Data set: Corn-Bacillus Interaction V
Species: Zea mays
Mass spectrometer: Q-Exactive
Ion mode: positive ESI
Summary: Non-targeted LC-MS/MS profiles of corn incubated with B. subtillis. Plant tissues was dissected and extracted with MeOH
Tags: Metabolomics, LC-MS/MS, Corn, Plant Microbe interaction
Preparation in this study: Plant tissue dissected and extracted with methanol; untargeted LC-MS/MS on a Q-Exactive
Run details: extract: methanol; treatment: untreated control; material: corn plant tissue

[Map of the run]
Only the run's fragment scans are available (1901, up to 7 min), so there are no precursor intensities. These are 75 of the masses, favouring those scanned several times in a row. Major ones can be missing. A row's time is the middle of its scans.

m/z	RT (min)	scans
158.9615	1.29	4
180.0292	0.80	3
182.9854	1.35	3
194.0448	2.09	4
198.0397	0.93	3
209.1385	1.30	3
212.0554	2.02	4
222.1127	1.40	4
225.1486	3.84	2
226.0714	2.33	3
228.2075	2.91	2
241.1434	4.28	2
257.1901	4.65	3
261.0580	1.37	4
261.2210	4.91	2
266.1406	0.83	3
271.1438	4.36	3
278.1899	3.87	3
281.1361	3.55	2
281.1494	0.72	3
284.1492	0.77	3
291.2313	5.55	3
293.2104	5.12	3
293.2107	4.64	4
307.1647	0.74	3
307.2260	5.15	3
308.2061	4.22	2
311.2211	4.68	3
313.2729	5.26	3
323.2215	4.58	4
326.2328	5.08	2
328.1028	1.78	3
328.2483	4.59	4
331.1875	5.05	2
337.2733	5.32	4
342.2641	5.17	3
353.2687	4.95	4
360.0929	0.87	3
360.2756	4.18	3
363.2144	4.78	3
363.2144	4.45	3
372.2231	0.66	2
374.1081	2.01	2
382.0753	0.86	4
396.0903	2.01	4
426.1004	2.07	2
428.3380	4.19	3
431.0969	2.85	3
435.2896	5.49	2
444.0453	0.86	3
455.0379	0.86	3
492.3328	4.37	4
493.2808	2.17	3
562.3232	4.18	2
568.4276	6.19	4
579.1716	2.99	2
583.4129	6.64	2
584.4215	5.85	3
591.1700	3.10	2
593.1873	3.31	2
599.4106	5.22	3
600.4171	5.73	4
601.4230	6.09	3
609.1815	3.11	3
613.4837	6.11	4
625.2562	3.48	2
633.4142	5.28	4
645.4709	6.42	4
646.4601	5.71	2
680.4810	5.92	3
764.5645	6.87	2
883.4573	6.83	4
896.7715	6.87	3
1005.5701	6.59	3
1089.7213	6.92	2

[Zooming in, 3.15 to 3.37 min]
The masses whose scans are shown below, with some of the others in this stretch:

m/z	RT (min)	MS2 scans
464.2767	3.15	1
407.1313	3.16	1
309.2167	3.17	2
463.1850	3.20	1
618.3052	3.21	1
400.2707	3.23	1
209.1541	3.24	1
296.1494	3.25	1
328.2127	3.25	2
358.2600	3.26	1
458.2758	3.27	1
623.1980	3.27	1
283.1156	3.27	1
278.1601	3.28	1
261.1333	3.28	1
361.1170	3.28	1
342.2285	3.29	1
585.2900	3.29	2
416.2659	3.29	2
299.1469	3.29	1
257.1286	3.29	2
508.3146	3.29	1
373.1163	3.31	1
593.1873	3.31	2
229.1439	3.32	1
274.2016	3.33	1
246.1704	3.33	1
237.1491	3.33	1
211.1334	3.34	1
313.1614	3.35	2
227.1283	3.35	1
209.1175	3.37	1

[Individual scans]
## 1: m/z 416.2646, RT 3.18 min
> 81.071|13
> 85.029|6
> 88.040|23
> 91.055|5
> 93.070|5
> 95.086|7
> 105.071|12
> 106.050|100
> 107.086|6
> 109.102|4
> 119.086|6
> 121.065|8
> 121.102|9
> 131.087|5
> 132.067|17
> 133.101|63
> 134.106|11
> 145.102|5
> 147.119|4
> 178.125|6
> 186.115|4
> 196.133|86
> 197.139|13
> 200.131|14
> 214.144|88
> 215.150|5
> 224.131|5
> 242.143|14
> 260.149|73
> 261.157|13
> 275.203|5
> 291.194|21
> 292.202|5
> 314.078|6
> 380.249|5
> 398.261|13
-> By mass alone: 145.102 C11H13+, 133.101 C10H13+, 121.065 C8H9O+, 119.086 C9H11+, 107.086 C8H11+, 106.050 C3H8NO3+, 95.086 C7H11+, 93.070 C7H9+, 88.040 C3H6NO2+, 85.029 C4H5O2+, 81.071 C6H9+.

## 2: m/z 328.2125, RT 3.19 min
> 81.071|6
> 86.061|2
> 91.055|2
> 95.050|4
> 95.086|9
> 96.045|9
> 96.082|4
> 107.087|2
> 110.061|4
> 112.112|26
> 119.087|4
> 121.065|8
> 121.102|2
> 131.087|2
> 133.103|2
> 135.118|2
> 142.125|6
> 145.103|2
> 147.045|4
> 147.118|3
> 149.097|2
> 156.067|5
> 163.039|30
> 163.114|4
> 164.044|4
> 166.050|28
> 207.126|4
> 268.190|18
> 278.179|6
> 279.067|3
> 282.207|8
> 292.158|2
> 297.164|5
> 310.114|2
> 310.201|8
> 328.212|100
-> Best ion formula, uncertain: C17H30NO5+.
Fragment ions:
  81.071: C6H9+
  86.061: C4H8NO+
  91.055: C7H7+
  95.050: C6H7O+
  95.086: C7H11+
  96.045: C5H6NO+
  96.082: C6H10N+
  107.087: C8H11+
  110.061: C6H8NO+
  112.112: C7H14N+
  121.065: C8H9O+
  135.118: C10H15+
  147.118: C11H15+
  163.039: C9H7O3+
  166.050: C8H8NO3+
  207.126: C12H17NO2+•
  268.190: C15H26NO3+ (loss of C2H4O2)
  282.207: C16H28NO3+ (loss of CH2O2)
  310.201: C17H28NO4+ (loss of H2O)
  328.212: C17H30NO5+ (precursor)

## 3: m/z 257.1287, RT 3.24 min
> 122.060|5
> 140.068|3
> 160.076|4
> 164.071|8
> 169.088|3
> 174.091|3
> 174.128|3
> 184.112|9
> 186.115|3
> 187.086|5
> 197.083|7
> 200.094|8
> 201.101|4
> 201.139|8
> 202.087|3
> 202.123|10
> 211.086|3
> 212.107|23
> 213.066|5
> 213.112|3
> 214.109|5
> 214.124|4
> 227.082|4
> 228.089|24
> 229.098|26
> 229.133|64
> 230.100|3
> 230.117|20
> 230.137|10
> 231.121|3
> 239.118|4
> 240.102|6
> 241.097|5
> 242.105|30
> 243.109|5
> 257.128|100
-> Ion formula C15H17N2O2+; adduct and structure open.
Fragment ions:
  122.060: C7H8NO+
  160.076: C10H10NO+ (loss of C5H7NO)
  164.071: C9H10NO2+ (loss of C6H7N)
  174.128: C12H16N+ (loss of C3HNO2)
  184.112: C13H14N+ (loss of C2H3NO2)
  187.086: C11H11N2O+ (loss of C4H6O)
  197.083: C13H11NO+•
  200.094: C12H12N2O+•
  201.101: C12H13N2O+ (loss of C3H4O)
  201.139: C13H17N2+ (loss of C2O2)
  202.087: C12H12NO2+ (loss of C3H5N)
  202.123: C13H16NO+ (loss of C2HNO)
  212.107: C14H14NO+ (loss of CH3NO)
  213.066: C12H9N2O2+ (loss of C3H8)
  214.124: C14H16NO+ (loss of HNCO)
  227.082: C13H11N2O2+ (loss of C2H6)
  228.089: C13H12N2O2+•
  229.098: C13H13N2O2+ (loss of C2H4)
  229.133: C14H17N2O+ (loss of CO)
  230.117: C14H16NO2+ (loss of HCN)
  239.118: C15H15N2O+ (loss of H2O)
  240.102: C15H14NO2+ (loss of NH3)
  241.097: C14H13N2O2+ (loss of CH4)
  242.105: C14H14N2O2+•
  257.128: C15H17N2O2+ (precursor)

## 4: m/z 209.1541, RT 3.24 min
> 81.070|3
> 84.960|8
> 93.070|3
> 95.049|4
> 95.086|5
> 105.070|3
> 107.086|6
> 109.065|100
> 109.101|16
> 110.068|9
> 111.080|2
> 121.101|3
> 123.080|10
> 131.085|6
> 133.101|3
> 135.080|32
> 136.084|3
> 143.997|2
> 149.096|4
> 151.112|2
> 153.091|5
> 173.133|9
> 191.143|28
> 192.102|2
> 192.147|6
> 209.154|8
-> Likely formula C13H20O2 ([M+H]+, ion C13H21O2+).
Fragment ions:
  95.049: C6H7O+
  95.086: C7H11+
  107.086: C8H11+
  109.065: C7H9O+
  109.101: C8H13+
  123.080: C8H11O+ (loss of C5H10O)
  131.085: C10H11+
  135.080: C9H11O+ (loss of C4H10O)
  153.091: C9H13O2+ (loss of C4H8)
  173.133: C13H17+ (loss of 2 H2O)
  191.143: C13H19O+ (loss of H2O)
  209.154: C13H21O2+ (precursor)

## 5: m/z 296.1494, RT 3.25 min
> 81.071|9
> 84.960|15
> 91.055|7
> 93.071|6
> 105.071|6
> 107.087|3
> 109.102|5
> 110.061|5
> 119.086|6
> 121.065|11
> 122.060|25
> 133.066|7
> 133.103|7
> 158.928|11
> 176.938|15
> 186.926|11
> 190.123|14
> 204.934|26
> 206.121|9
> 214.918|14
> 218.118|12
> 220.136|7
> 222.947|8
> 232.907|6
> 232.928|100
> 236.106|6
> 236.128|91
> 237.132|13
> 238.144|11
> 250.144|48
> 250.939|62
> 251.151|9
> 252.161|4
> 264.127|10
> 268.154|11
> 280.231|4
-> Likely formula C15H21NO5 ([M+H]+, ion C15H22NO5+). Some main peaks are unassigned, so the spectrum may be mixed.

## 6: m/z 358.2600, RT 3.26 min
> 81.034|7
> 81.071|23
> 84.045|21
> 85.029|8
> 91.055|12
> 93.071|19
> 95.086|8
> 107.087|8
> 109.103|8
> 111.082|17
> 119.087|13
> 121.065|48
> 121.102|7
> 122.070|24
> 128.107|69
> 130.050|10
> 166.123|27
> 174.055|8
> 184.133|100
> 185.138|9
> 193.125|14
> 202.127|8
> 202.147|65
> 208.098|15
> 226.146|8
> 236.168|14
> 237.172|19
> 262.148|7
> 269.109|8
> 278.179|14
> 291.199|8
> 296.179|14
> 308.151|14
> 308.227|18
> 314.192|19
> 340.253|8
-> Best ion formula, uncertain: C19H36NO5+. This scan alone may not settle the call.
Fragment ions:
  81.034: C5H5O+
  81.071: C6H9+
  84.045: C4H6NO+
  85.029: C4H5O2+
  91.055: C7H7+
  93.071: C7H9+
  95.086: C7H11+
  121.065: C8H9O+
  128.107: C7H14NO+
  130.050: C5H8NO3+
  166.123: C10H16NO+
  184.133: C10H18NO2+
  237.172: C14H23NO2+•

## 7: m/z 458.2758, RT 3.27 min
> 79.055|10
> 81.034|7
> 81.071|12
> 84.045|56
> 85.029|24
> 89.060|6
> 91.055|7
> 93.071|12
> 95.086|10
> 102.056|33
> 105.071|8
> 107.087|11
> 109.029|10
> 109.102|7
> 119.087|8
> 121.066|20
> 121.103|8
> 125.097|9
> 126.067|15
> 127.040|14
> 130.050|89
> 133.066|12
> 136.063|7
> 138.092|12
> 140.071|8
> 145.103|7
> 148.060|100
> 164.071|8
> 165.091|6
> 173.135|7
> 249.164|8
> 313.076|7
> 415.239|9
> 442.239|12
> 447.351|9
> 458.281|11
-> By mass alone: 138.092 C8H12NO+, 130.050 C5H8NO3+, 127.040 C6H7O3+, 125.097 C8H13O+, 121.066 C8H9O+, 109.029 C6H5O2+, 105.071 C8H9+, 95.086 C7H11+, 93.071 C7H9+, 91.055 C7H7+, 89.060 C4H9O2+, 85.029 C4H5O2+, 84.045 C4H6NO+, 81.071 C6H9+, 81.034 C5H5O+, 79.055 C6H7+. Often a marker: 84.045 (glutamate or glutamine fragment); isomers are possible.

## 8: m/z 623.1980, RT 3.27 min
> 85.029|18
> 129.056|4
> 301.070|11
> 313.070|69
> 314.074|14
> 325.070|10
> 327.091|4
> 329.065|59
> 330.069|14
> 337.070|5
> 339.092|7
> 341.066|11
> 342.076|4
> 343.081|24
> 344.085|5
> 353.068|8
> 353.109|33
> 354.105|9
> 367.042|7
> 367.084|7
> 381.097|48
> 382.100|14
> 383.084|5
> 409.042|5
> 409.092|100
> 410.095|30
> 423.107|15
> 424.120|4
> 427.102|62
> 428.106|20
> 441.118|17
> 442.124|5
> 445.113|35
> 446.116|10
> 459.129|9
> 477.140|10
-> Likely formula C29H34O15 ([M+H]+, ion C29H35O15+).
Fragment ions:
  85.029: C4H5O2+
  301.070: C16H13O6+
  313.070: C17H13O6+
  325.070: C18H13O6+
  327.091: C11H19O11+
  329.065: C17H13O7+
  337.070: C19H13O6+
  339.092: C12H19O11+
  341.066: C18H13O7+
  343.081: C18H15O7+
  353.109: C13H21O11+
  381.097: C21H17O7+
  383.084: C13H19O13+
  409.042: C17H13O12+
  427.102: C22H19O9+
  441.118: C23H21O9+
  445.113: C22H21O10+
  459.129: C23H23O10+
  477.140: C23H25O11+

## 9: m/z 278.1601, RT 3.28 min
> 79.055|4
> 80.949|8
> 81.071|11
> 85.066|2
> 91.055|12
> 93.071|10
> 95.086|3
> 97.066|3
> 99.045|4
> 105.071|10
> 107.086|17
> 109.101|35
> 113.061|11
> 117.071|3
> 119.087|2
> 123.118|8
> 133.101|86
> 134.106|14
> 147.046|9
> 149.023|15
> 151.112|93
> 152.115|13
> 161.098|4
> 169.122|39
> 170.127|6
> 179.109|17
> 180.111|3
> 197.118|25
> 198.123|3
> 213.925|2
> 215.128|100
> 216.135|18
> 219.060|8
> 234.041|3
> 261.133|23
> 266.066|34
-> Likely formula C12H20O6 ([M+NH4]+, ion C12H24NO6+).
Fragment ions:
  81.071: C6H9+
  91.055: C7H7+
  93.071: C7H9+
  99.045: C5H7O2+
  107.086: C8H11+
  109.101: C8H13+
  133.101: C10H13+
  149.023: C8H5O3+
  151.112: C10H15O+
  169.122: C10H17O2+
  197.118: C11H17O3+
  215.128: C11H19O4+ (loss of CH5NO2)
  261.133: C12H21O6+ (loss of NH3)

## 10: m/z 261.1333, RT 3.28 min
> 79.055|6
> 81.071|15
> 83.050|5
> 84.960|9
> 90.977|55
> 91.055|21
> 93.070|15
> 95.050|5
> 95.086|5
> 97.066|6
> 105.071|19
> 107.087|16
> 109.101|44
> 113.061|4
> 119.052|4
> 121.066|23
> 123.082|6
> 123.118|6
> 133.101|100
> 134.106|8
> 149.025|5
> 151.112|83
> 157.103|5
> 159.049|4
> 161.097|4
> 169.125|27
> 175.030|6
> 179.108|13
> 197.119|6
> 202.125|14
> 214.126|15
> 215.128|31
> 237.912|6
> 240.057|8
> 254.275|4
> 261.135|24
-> Comes out with scan 9, and together they fit one molecule, C12H20O6, as [M+NH4]+ there and [M+H]+ here. That would make the ion C12H21O6+.
Fragment ions:
  79.055: C6H7+
  81.071: C6H9+
  83.050: C5H7O+
  91.055: C7H7+
  93.070: C7H9+
  95.050: C6H7O+
  95.086: C7H11+
  97.066: C6H9O+
  109.101: C8H13+
  133.101: C10H13+
  151.112: C10H15O+
  215.128: C11H19O4+ (loss of CH2O2)
  261.135: C12H21O6+ (precursor)

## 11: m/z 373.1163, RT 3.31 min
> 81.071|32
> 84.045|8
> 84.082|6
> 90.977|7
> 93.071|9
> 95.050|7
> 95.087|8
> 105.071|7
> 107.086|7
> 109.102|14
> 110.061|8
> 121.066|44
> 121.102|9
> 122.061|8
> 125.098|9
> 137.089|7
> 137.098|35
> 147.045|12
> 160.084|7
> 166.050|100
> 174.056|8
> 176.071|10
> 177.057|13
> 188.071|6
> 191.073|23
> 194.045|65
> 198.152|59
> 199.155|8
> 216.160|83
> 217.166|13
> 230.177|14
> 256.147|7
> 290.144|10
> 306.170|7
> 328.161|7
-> By mass alone: 122.061 C7H8NO+, 110.061 C6H8NO+, 109.102 C8H13+, 107.086 C8H11+, 105.071 C8H9+, 95.050 C6H7O+, 93.071 C7H9+, 84.082 C5H10N+, 84.045 C4H6NO+.

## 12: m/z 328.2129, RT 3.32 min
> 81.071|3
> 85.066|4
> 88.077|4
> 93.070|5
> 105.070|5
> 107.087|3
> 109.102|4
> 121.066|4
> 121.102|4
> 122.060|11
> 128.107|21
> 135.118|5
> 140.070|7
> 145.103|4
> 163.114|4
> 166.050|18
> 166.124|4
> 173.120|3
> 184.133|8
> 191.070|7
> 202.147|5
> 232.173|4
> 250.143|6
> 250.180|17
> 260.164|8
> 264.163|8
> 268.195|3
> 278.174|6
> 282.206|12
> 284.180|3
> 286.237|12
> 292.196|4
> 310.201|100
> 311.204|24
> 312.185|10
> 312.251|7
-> Ion formula C17H30NO5+; adduct and structure open.
Fragment ions:
  93.070: C7H9+
  105.070: C8H9+
  122.060: C7H8NO+
  128.107: C7H14NO+
  140.070: C7H10NO2+
  166.050: C8H8NO3+
  184.133: C10H18NO2+
  250.143: C14H20NO3+
  250.180: C15H24NO2+ (loss of C2H6O3)
  260.164: C16H22NO2+
  278.174: C16H24NO3+
  282.206: C16H28NO3+ (loss of CH2O2)
  310.201: C17H28NO4+ (loss of H2O)

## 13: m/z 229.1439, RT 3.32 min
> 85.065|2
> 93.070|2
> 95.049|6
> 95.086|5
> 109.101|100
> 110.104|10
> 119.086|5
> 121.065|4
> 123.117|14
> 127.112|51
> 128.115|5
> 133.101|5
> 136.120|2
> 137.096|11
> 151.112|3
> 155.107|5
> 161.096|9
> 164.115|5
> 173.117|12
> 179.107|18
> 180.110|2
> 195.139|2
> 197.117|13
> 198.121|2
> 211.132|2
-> Likely formula C12H20O4 ([M+H]+, ion C12H21O4+).
Fragment ions:
  95.049: C6H7O+
  95.086: C7H11+
  109.101: C8H13+
  119.086: C9H11+
  123.117: C9H15+
  127.112: C8H15O+
  133.101: C10H13+
  137.096: C9H13O+ (loss of C3H8O3)
  155.107: C9H15O2+ (loss of C3H6O2)
  161.096: C11H13O+
  173.117: C9H17O3+ (loss of C3H4O)
  179.107: C11H15O2+
  197.117: C11H17O3+ (loss of CH4O)

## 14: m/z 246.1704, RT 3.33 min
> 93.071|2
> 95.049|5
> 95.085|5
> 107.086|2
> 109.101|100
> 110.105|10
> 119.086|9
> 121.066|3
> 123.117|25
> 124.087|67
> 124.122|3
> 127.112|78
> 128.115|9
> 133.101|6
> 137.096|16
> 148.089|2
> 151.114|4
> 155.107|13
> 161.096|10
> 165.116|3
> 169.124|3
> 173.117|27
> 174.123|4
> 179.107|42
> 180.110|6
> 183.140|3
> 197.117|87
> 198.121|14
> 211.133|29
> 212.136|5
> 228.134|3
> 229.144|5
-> Appears at about the same time as scan 13, and together they fit one molecule, C12H20O4, as [M+H]+ there and [M+NH4]+ here. The ion is then C12H24NO4+.
Fragment ions:
  95.049: C6H7O+
  95.085: C7H11+
  109.101: C8H13+
  119.086: C9H11+
  123.117: C9H15+
  127.112: C8H15O+
  133.101: C10H13+
  137.096: C9H13O+
  155.107: C9H15O2+ (loss of C3H9NO2)
  161.096: C11H13O+
  173.117: C9H17O3+ (loss of C3H7NO)
  179.107: C11H15O2+
  197.117: C11H17O3+
  211.133: C12H19O3+ (loss of H2O + NH3)
  229.144: C12H21O4+ (loss of NH3)

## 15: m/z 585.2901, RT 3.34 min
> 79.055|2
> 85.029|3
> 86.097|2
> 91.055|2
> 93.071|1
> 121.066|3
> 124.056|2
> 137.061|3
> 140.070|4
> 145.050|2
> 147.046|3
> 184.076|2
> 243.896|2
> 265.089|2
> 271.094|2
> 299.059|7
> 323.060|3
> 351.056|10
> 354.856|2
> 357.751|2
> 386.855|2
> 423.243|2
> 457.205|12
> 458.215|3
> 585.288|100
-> By mass alone: 137.061 C8H9O2+, 121.066 C8H9O+, 93.071 C7H9+, 91.055 C7H7+, 86.097 C5H12N+, 85.029 C4H5O2+, 79.055 C6H7+.

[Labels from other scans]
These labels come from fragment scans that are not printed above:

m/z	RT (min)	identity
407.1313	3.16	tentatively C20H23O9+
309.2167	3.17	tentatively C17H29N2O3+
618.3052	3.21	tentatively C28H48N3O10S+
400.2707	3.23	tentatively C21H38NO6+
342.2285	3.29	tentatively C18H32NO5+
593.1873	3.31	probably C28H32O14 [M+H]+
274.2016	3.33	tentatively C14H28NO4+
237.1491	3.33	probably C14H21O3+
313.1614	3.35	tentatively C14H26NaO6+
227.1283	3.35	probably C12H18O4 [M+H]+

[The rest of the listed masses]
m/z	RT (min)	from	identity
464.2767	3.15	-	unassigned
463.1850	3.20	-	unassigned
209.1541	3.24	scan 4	probably C13H20O2 [M+H]+
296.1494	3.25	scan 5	probably C15H21NO5 [M+H]+ (the spectrum may be mixed)
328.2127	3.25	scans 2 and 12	tentatively C17H30NO5+
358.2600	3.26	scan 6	tentatively C19H36NO5+
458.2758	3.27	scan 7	unassigned
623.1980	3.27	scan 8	probably C29H34O15 [M+H]+
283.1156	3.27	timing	probably [M+Na]+ of the molecule that gives 278.1601 (C12H20O6)
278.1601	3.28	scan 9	probably C12H20O6 [M+NH4]+
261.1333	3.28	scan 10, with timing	probably [M+H]+ of the molecule that gives 278.1601 (C12H20O6)
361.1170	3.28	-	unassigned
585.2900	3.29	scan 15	unassigned
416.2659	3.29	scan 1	unassigned
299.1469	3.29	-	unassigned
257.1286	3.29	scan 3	C15H17N2O2+
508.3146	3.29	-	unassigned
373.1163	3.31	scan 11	unassigned
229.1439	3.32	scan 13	probably C12H20O4 [M+H]+
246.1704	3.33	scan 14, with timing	probably [M+NH4]+ of the molecule that gives 229.1439 (C12H20O4)
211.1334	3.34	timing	probably [M+H-H2O]+ of the molecule that gives 229.1439 (C12H20O4)
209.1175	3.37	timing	probably [M+H-H2O]+ of the molecule that gives 227.1283 (C12H18O4)

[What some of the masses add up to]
- At 3.28 min, 3 masses probably come from one molecule, C12H20O6: 278.1601 [M+NH4]+, 261.1333 [M+H]+ and 283.1156 [M+Na]+.
- At 3.32 min, 3 masses probably come from one molecule, C12H20O4: 229.1439 [M+H]+, 246.1704 [M+NH4]+ and 211.1334 [M+H-H2O]+.
- At 3.35 min, 2 masses probably come from one molecule, C12H18O4: 227.1283 [M+H]+ and 209.1175 [M+H-H2O]+.